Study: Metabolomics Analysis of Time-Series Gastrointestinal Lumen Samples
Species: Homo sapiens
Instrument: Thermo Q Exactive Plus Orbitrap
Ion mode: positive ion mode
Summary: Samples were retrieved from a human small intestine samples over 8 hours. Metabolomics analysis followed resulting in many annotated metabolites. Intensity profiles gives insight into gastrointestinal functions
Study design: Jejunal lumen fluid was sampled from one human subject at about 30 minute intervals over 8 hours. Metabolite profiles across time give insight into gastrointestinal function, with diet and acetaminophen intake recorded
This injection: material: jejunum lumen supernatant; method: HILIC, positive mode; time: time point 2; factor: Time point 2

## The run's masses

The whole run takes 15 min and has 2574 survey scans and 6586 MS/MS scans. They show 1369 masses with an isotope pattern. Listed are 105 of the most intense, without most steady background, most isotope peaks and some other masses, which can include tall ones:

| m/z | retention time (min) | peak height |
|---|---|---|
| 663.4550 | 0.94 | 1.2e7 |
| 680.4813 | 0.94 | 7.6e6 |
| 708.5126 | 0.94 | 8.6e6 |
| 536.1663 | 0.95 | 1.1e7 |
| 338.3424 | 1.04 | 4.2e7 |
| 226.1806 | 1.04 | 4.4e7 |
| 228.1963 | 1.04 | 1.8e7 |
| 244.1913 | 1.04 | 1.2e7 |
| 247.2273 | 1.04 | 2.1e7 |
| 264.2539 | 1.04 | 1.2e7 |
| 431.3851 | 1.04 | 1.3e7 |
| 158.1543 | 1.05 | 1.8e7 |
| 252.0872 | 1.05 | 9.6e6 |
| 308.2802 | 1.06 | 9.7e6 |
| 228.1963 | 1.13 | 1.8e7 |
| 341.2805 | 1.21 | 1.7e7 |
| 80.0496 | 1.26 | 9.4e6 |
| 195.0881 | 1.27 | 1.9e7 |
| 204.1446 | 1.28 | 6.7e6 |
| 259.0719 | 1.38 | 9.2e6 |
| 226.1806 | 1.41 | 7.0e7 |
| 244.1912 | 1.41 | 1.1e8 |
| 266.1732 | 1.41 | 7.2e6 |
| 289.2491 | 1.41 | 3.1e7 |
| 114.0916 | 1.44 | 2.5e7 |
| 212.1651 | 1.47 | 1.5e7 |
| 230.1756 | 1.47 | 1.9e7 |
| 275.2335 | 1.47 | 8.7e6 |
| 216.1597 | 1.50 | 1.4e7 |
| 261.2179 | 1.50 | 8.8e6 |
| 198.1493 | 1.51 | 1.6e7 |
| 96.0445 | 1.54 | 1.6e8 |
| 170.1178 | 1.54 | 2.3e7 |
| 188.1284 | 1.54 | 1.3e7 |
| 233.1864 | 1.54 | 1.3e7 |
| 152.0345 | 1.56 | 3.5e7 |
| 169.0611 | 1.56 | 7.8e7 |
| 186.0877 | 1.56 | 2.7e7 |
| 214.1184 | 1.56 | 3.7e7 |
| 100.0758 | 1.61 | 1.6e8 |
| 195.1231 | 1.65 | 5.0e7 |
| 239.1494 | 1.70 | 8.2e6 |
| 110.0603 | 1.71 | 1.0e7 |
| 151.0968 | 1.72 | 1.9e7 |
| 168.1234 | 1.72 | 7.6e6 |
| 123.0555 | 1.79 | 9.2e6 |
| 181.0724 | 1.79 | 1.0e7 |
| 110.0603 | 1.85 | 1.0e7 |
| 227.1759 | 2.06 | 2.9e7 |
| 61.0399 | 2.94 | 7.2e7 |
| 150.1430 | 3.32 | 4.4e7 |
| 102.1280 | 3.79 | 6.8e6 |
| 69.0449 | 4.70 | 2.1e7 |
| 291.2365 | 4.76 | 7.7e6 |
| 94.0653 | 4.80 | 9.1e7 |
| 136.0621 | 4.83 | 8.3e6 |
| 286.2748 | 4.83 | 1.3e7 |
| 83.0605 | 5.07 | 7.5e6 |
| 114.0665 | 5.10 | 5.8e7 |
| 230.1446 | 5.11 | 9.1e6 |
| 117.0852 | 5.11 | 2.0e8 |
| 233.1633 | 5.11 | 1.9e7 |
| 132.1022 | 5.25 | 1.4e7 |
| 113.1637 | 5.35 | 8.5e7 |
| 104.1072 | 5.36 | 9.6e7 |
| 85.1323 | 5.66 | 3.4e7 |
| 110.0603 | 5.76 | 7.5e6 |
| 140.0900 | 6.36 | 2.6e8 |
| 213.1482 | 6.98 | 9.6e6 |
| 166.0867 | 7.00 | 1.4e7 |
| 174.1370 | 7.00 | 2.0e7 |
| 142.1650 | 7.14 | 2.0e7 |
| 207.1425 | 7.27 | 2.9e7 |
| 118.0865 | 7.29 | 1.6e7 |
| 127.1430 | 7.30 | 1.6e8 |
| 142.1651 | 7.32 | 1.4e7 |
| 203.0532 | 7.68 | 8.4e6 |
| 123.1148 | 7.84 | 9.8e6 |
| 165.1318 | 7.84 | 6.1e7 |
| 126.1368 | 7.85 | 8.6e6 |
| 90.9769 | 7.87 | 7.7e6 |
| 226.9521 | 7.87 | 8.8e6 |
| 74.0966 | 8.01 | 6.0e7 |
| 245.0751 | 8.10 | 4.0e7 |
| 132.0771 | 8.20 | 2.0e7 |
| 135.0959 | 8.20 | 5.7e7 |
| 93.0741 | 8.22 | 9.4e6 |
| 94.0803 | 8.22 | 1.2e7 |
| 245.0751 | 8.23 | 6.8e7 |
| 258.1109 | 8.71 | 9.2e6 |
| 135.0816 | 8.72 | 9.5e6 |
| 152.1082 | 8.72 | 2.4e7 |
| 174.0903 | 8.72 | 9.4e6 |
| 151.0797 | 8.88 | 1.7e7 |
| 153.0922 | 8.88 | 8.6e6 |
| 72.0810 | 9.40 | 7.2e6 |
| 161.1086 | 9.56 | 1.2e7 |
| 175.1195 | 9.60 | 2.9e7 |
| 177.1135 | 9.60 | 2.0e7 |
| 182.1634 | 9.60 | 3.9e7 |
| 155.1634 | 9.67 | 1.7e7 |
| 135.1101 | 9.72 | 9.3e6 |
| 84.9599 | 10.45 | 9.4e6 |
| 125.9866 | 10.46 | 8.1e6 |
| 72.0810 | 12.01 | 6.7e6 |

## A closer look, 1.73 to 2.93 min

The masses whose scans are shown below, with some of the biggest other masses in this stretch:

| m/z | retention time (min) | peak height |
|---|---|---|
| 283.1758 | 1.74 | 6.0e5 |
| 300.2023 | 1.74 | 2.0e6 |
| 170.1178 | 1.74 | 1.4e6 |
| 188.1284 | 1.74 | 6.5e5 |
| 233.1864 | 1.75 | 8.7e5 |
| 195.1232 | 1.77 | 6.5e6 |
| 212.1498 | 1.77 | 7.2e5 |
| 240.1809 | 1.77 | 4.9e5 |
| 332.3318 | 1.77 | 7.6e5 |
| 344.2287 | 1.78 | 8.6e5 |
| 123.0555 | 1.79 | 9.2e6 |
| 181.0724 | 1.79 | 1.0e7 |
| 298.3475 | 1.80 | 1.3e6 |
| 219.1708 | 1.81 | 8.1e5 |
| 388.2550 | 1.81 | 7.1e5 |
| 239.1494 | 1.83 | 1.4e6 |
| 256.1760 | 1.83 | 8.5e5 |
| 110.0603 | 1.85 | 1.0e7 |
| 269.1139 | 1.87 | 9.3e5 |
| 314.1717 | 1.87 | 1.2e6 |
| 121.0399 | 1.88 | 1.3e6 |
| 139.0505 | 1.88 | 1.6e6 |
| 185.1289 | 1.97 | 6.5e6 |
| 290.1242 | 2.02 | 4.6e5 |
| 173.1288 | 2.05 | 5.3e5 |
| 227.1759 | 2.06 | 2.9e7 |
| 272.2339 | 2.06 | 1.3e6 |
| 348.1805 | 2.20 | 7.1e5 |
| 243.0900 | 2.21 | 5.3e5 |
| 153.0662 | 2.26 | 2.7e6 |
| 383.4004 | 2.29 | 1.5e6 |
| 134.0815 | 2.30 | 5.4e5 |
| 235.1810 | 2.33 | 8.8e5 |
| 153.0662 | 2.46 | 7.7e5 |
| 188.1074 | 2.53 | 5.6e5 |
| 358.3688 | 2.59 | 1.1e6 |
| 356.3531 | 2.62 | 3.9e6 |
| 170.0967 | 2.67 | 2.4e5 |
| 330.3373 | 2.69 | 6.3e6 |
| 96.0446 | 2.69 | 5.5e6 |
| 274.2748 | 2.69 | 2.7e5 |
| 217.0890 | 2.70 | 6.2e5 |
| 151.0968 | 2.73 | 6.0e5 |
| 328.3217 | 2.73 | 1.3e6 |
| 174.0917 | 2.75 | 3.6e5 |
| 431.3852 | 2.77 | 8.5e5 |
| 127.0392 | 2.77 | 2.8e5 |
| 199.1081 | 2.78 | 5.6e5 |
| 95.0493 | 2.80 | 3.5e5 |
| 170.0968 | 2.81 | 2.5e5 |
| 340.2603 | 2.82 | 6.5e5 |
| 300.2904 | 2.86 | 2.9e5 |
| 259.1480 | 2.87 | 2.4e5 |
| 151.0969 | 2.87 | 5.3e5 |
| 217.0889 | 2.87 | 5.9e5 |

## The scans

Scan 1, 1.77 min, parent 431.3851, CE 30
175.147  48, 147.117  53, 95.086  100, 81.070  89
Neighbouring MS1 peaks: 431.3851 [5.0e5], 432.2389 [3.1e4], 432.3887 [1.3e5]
Tentative composition C24H51N2O4+. This scan alone may not settle the call.

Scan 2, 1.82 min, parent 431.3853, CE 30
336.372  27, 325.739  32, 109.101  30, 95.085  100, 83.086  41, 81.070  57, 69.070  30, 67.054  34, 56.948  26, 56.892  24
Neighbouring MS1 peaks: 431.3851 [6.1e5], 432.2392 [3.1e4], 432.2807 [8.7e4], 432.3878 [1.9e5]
Tentative composition C24H51N2O4+. This scan alone may not settle the call.

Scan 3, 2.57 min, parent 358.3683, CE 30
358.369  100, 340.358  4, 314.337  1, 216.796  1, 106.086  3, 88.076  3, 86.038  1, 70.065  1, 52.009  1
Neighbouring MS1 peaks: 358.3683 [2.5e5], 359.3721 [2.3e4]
Ion formula C22H48NO2+; adduct and structure open.

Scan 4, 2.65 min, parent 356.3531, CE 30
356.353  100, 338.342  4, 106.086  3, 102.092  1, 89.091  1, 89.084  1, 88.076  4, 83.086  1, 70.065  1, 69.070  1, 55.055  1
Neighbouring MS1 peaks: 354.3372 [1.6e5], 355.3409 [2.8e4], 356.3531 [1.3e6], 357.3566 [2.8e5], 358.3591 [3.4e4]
Likely n-oleyldiethanolamine, CCCCCCCCC=CCCCCCCCCN(CCO)CCO or a close isomer (C22H45NO2, [M+H]+).

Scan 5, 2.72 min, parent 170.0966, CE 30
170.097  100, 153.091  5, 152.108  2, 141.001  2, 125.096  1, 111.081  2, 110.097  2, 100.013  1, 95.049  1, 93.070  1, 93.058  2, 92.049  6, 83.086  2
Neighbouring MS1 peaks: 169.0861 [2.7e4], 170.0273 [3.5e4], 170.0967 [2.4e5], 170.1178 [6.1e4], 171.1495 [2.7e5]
Ion formula C12H12N+; adduct and structure open.

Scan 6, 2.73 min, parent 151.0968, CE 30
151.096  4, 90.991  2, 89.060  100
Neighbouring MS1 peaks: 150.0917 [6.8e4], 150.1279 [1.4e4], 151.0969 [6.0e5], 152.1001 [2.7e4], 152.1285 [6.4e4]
C6H15O4+; most likely C6H14O4 as [M+H]+. No structure assigned. This scan alone may not settle the call.
Ranked candidates for C6H14O4 [M+H]+:
Triethylene glycol, OCCOCCOCCO (0.37)
something else (0.63)

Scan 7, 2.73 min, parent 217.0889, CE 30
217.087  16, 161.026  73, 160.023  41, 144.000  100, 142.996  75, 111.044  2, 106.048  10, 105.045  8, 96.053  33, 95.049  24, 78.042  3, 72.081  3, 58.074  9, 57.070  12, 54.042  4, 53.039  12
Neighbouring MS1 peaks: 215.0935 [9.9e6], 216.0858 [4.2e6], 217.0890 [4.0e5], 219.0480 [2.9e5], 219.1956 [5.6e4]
Probably not a sample metabolite as such: magnesium adduct ion, MgC4H16N3O4Na+.

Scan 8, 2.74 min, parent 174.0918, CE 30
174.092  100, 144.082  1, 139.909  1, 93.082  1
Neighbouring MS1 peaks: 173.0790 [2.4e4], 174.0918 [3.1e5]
Tentative composition C11H12NO+.

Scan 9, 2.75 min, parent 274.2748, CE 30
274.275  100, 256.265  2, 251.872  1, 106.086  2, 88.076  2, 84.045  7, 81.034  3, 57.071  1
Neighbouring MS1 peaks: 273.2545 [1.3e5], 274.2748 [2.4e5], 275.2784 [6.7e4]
Ion formula C16H36NO2+; adduct and structure open.

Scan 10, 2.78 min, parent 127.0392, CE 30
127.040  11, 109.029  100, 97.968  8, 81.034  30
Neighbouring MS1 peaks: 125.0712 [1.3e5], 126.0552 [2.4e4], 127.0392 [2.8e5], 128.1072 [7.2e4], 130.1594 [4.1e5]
Ion formula C6H7O3+; adduct and structure open.

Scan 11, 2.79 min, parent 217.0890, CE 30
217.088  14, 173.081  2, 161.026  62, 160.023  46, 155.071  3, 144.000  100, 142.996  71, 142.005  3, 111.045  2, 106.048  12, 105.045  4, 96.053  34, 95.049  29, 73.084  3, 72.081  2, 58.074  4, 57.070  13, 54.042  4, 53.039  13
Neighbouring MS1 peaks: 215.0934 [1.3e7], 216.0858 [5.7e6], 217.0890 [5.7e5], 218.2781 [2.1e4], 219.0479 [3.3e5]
Probably not a sample metabolite as such: magnesium adduct ion, MgC4H16N3O4Na+.

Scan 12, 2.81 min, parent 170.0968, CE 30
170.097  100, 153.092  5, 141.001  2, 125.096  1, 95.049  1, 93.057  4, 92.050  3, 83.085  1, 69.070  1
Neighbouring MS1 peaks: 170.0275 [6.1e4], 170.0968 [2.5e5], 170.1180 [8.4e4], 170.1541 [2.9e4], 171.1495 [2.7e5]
Ion formula C12H12N+; adduct and structure open.

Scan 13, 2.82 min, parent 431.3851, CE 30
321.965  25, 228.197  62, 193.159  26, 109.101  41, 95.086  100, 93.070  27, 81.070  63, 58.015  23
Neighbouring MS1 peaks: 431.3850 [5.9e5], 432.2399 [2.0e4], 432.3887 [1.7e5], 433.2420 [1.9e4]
Tentative formulas, best first: C24H51N2O4+ 0.90. Fragments with one fitting formula: 109.101 C8H13+, 95.086 C7H11+, 93.070 C7H9+, 81.070 C6H9+.

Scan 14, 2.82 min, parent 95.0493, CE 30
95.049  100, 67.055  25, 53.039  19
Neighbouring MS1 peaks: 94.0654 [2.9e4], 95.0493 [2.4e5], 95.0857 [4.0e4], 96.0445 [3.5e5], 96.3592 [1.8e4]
C6H7O+; most likely C6H6O as [M+H]+. No structure assigned.
Ranked candidates for C6H6O [M+H]+:
Phenol, Oc1ccccc1 (0.41)
bicyclo[2.2.0]hex-5-en-2-one, O=C1CC2C=CC12 (0.04)
something else (0.55)

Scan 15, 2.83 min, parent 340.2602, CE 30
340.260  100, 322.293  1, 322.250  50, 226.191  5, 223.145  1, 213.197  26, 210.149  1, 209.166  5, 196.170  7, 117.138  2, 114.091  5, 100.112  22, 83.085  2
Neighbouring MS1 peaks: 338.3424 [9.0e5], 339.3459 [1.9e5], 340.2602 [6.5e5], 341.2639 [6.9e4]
C18H34N3O3+; most likely C18H33N3O3 as [M+H]+. No structure assigned. Class: Lactams.
Ranked candidates for C18H33N3O3 [M+H]+:
O=C1CCCCCNC(=O)CCCCC(=O)NCCCCCCN1 (in silico) (0.17)
O=C1CCCCCNC(=O)CCCCCNC(=O)CCCCCN1 (0.12)
something else (0.71)

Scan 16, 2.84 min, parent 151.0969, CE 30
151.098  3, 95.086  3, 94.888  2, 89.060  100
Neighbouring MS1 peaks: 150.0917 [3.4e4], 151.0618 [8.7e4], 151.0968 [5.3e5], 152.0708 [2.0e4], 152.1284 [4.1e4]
C6H15O4+; most likely C6H14O4 as [M+H]+. No structure assigned.
Ranked candidates for C6H14O4 [M+H]+:
Triethylene glycol, OCCOCCOCCO (0.41)
something else (0.59)

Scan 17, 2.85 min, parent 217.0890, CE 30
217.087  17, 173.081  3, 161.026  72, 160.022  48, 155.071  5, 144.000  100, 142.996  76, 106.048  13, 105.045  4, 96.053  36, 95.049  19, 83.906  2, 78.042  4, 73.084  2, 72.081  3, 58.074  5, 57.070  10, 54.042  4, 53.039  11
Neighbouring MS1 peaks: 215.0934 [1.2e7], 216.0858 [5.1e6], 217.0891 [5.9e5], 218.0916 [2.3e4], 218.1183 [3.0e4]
Probably not a sample metabolite as such: magnesium adduct ion, MgC4H16N3O4Na+.

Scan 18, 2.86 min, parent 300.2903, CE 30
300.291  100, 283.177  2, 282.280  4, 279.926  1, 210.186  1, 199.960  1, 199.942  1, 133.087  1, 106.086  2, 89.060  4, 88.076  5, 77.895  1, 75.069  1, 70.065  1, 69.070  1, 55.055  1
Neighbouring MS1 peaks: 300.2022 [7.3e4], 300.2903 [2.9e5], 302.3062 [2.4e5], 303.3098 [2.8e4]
Ion formula C18H38NO2+; adduct and structure open.

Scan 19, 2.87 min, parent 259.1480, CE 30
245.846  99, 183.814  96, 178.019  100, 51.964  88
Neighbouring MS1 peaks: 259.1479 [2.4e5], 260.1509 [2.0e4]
Tentative composition C12H21N2O4+. The selected precursor is its M+2 isotope peak.

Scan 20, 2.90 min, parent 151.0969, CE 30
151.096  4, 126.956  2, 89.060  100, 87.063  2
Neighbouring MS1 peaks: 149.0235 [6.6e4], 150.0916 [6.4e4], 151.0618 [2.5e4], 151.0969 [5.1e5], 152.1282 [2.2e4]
C6H15O4+; most likely C6H14O4 as [M+H]+. No structure assigned.
Ranked candidates for C6H14O4 [M+H]+:
Triethylene glycol, OCCOCCOCCO (0.41)
something else (0.59)

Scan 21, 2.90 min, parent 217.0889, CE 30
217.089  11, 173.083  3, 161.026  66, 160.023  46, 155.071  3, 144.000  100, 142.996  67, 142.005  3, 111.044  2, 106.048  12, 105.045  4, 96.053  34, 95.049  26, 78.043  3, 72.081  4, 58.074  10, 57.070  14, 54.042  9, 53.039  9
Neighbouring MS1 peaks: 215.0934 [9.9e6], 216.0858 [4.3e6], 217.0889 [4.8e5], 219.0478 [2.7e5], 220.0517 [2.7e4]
Probably not a sample metabolite as such: magnesium adduct ion, MgC4H16N3O4Na+.

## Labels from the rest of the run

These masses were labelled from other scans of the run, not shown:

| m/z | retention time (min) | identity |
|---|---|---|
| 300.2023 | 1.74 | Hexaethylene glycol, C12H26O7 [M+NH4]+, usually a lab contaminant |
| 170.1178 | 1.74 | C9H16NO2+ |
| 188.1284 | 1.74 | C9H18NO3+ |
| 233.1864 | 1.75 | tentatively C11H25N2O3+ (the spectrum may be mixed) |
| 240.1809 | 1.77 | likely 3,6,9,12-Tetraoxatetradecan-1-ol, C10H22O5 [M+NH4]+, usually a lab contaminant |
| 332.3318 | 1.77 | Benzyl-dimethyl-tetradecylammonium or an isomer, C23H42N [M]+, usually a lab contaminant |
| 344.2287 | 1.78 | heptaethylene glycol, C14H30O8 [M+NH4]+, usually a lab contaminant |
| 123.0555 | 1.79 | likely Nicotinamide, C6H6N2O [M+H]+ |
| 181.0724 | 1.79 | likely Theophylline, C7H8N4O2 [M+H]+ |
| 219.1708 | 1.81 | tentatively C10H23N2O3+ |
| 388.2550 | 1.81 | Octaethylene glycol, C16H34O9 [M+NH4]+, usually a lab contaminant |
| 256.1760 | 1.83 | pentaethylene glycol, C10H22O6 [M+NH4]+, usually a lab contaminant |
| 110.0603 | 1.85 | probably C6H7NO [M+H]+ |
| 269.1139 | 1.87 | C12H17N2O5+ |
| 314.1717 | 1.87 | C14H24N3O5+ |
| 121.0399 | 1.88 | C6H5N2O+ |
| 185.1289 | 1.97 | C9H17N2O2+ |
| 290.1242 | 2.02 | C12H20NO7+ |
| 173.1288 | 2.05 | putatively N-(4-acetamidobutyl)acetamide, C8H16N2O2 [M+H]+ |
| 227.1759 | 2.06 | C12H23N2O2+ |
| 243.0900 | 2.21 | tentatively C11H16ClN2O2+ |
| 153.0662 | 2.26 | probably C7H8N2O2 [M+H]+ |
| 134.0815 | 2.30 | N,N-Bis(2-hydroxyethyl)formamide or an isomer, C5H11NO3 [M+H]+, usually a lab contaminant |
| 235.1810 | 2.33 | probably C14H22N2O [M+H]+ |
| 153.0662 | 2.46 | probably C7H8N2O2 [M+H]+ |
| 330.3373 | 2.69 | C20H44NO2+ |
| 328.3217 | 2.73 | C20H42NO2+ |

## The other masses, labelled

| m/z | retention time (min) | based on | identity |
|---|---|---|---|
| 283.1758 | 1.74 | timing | probably [M+H]+ of the molecule that gives 300.2023 (Hexaethylene glycol), usually a lab contaminant |
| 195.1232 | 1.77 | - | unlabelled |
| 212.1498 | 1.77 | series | probably a PEG-type polymer or detergent, in a series with steps of C2H4O |
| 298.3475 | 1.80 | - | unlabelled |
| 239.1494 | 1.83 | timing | probably [M+H]+ of the molecule that gives 256.1760 (pentaethylene glycol), usually a lab contaminant |
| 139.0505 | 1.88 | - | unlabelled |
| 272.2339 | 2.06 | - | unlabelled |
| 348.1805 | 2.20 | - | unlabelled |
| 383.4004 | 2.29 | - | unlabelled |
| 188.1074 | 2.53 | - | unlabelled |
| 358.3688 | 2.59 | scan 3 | C22H48NO2+ |
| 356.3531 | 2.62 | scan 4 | likely n-oleyldiethanolamine or an isomer, C22H45NO2 [M+H]+, usually a lab contaminant |
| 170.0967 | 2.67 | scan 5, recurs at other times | probably C12H12N+ (perhaps background, or a peak's tail) |
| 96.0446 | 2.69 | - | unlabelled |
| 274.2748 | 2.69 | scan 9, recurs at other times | probably C16H36NO2+ (perhaps background, or a peak's tail) |
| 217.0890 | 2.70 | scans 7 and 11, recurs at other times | probably a magnesium adduct ion (perhaps background, or a peak's tail) |
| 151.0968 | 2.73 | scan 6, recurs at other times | probably C6H14O4 [M+H]+ (perhaps background, or a peak's tail) |
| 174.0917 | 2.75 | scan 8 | tentatively C11H12NO+ |
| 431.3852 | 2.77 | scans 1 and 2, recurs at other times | tentatively C24H51N2O4+ (perhaps background, or a peak's tail) |
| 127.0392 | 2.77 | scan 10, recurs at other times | C6H7O3+ (perhaps background, or a peak's tail) |
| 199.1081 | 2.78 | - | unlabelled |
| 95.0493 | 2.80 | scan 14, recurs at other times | probably C6H6O [M+H]+ (perhaps background, or a peak's tail) |
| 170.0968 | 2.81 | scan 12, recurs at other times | probably C12H12N+ (perhaps background, or a peak's tail) |
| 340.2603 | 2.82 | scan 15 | probably C18H33N3O3 [M+H]+ |
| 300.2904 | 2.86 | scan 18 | C18H38NO2+ |
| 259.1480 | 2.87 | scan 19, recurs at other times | perhaps an isotope peak of C12H21N2O4+ (perhaps background, or a peak's tail) |
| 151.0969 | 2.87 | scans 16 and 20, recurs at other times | probably C6H14O4 [M+H]+ (perhaps background, or a peak's tail) |
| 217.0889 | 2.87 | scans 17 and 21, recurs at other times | probably a magnesium adduct ion (perhaps background, or a peak's tail) |

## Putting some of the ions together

- At 1.74 min, 2 masses probably come from one molecule, Hexaethylene glycol (C12H26O7), usually a lab contaminant: 300.2023 [M+NH4]+ and 283.1758 [M+H]+.
- At 1.83 min, 2 masses probably come from one molecule, pentaethylene glycol (C10H22O6), usually a lab contaminant: 256.1760 [M+NH4]+ and 239.1494 [M+H]+.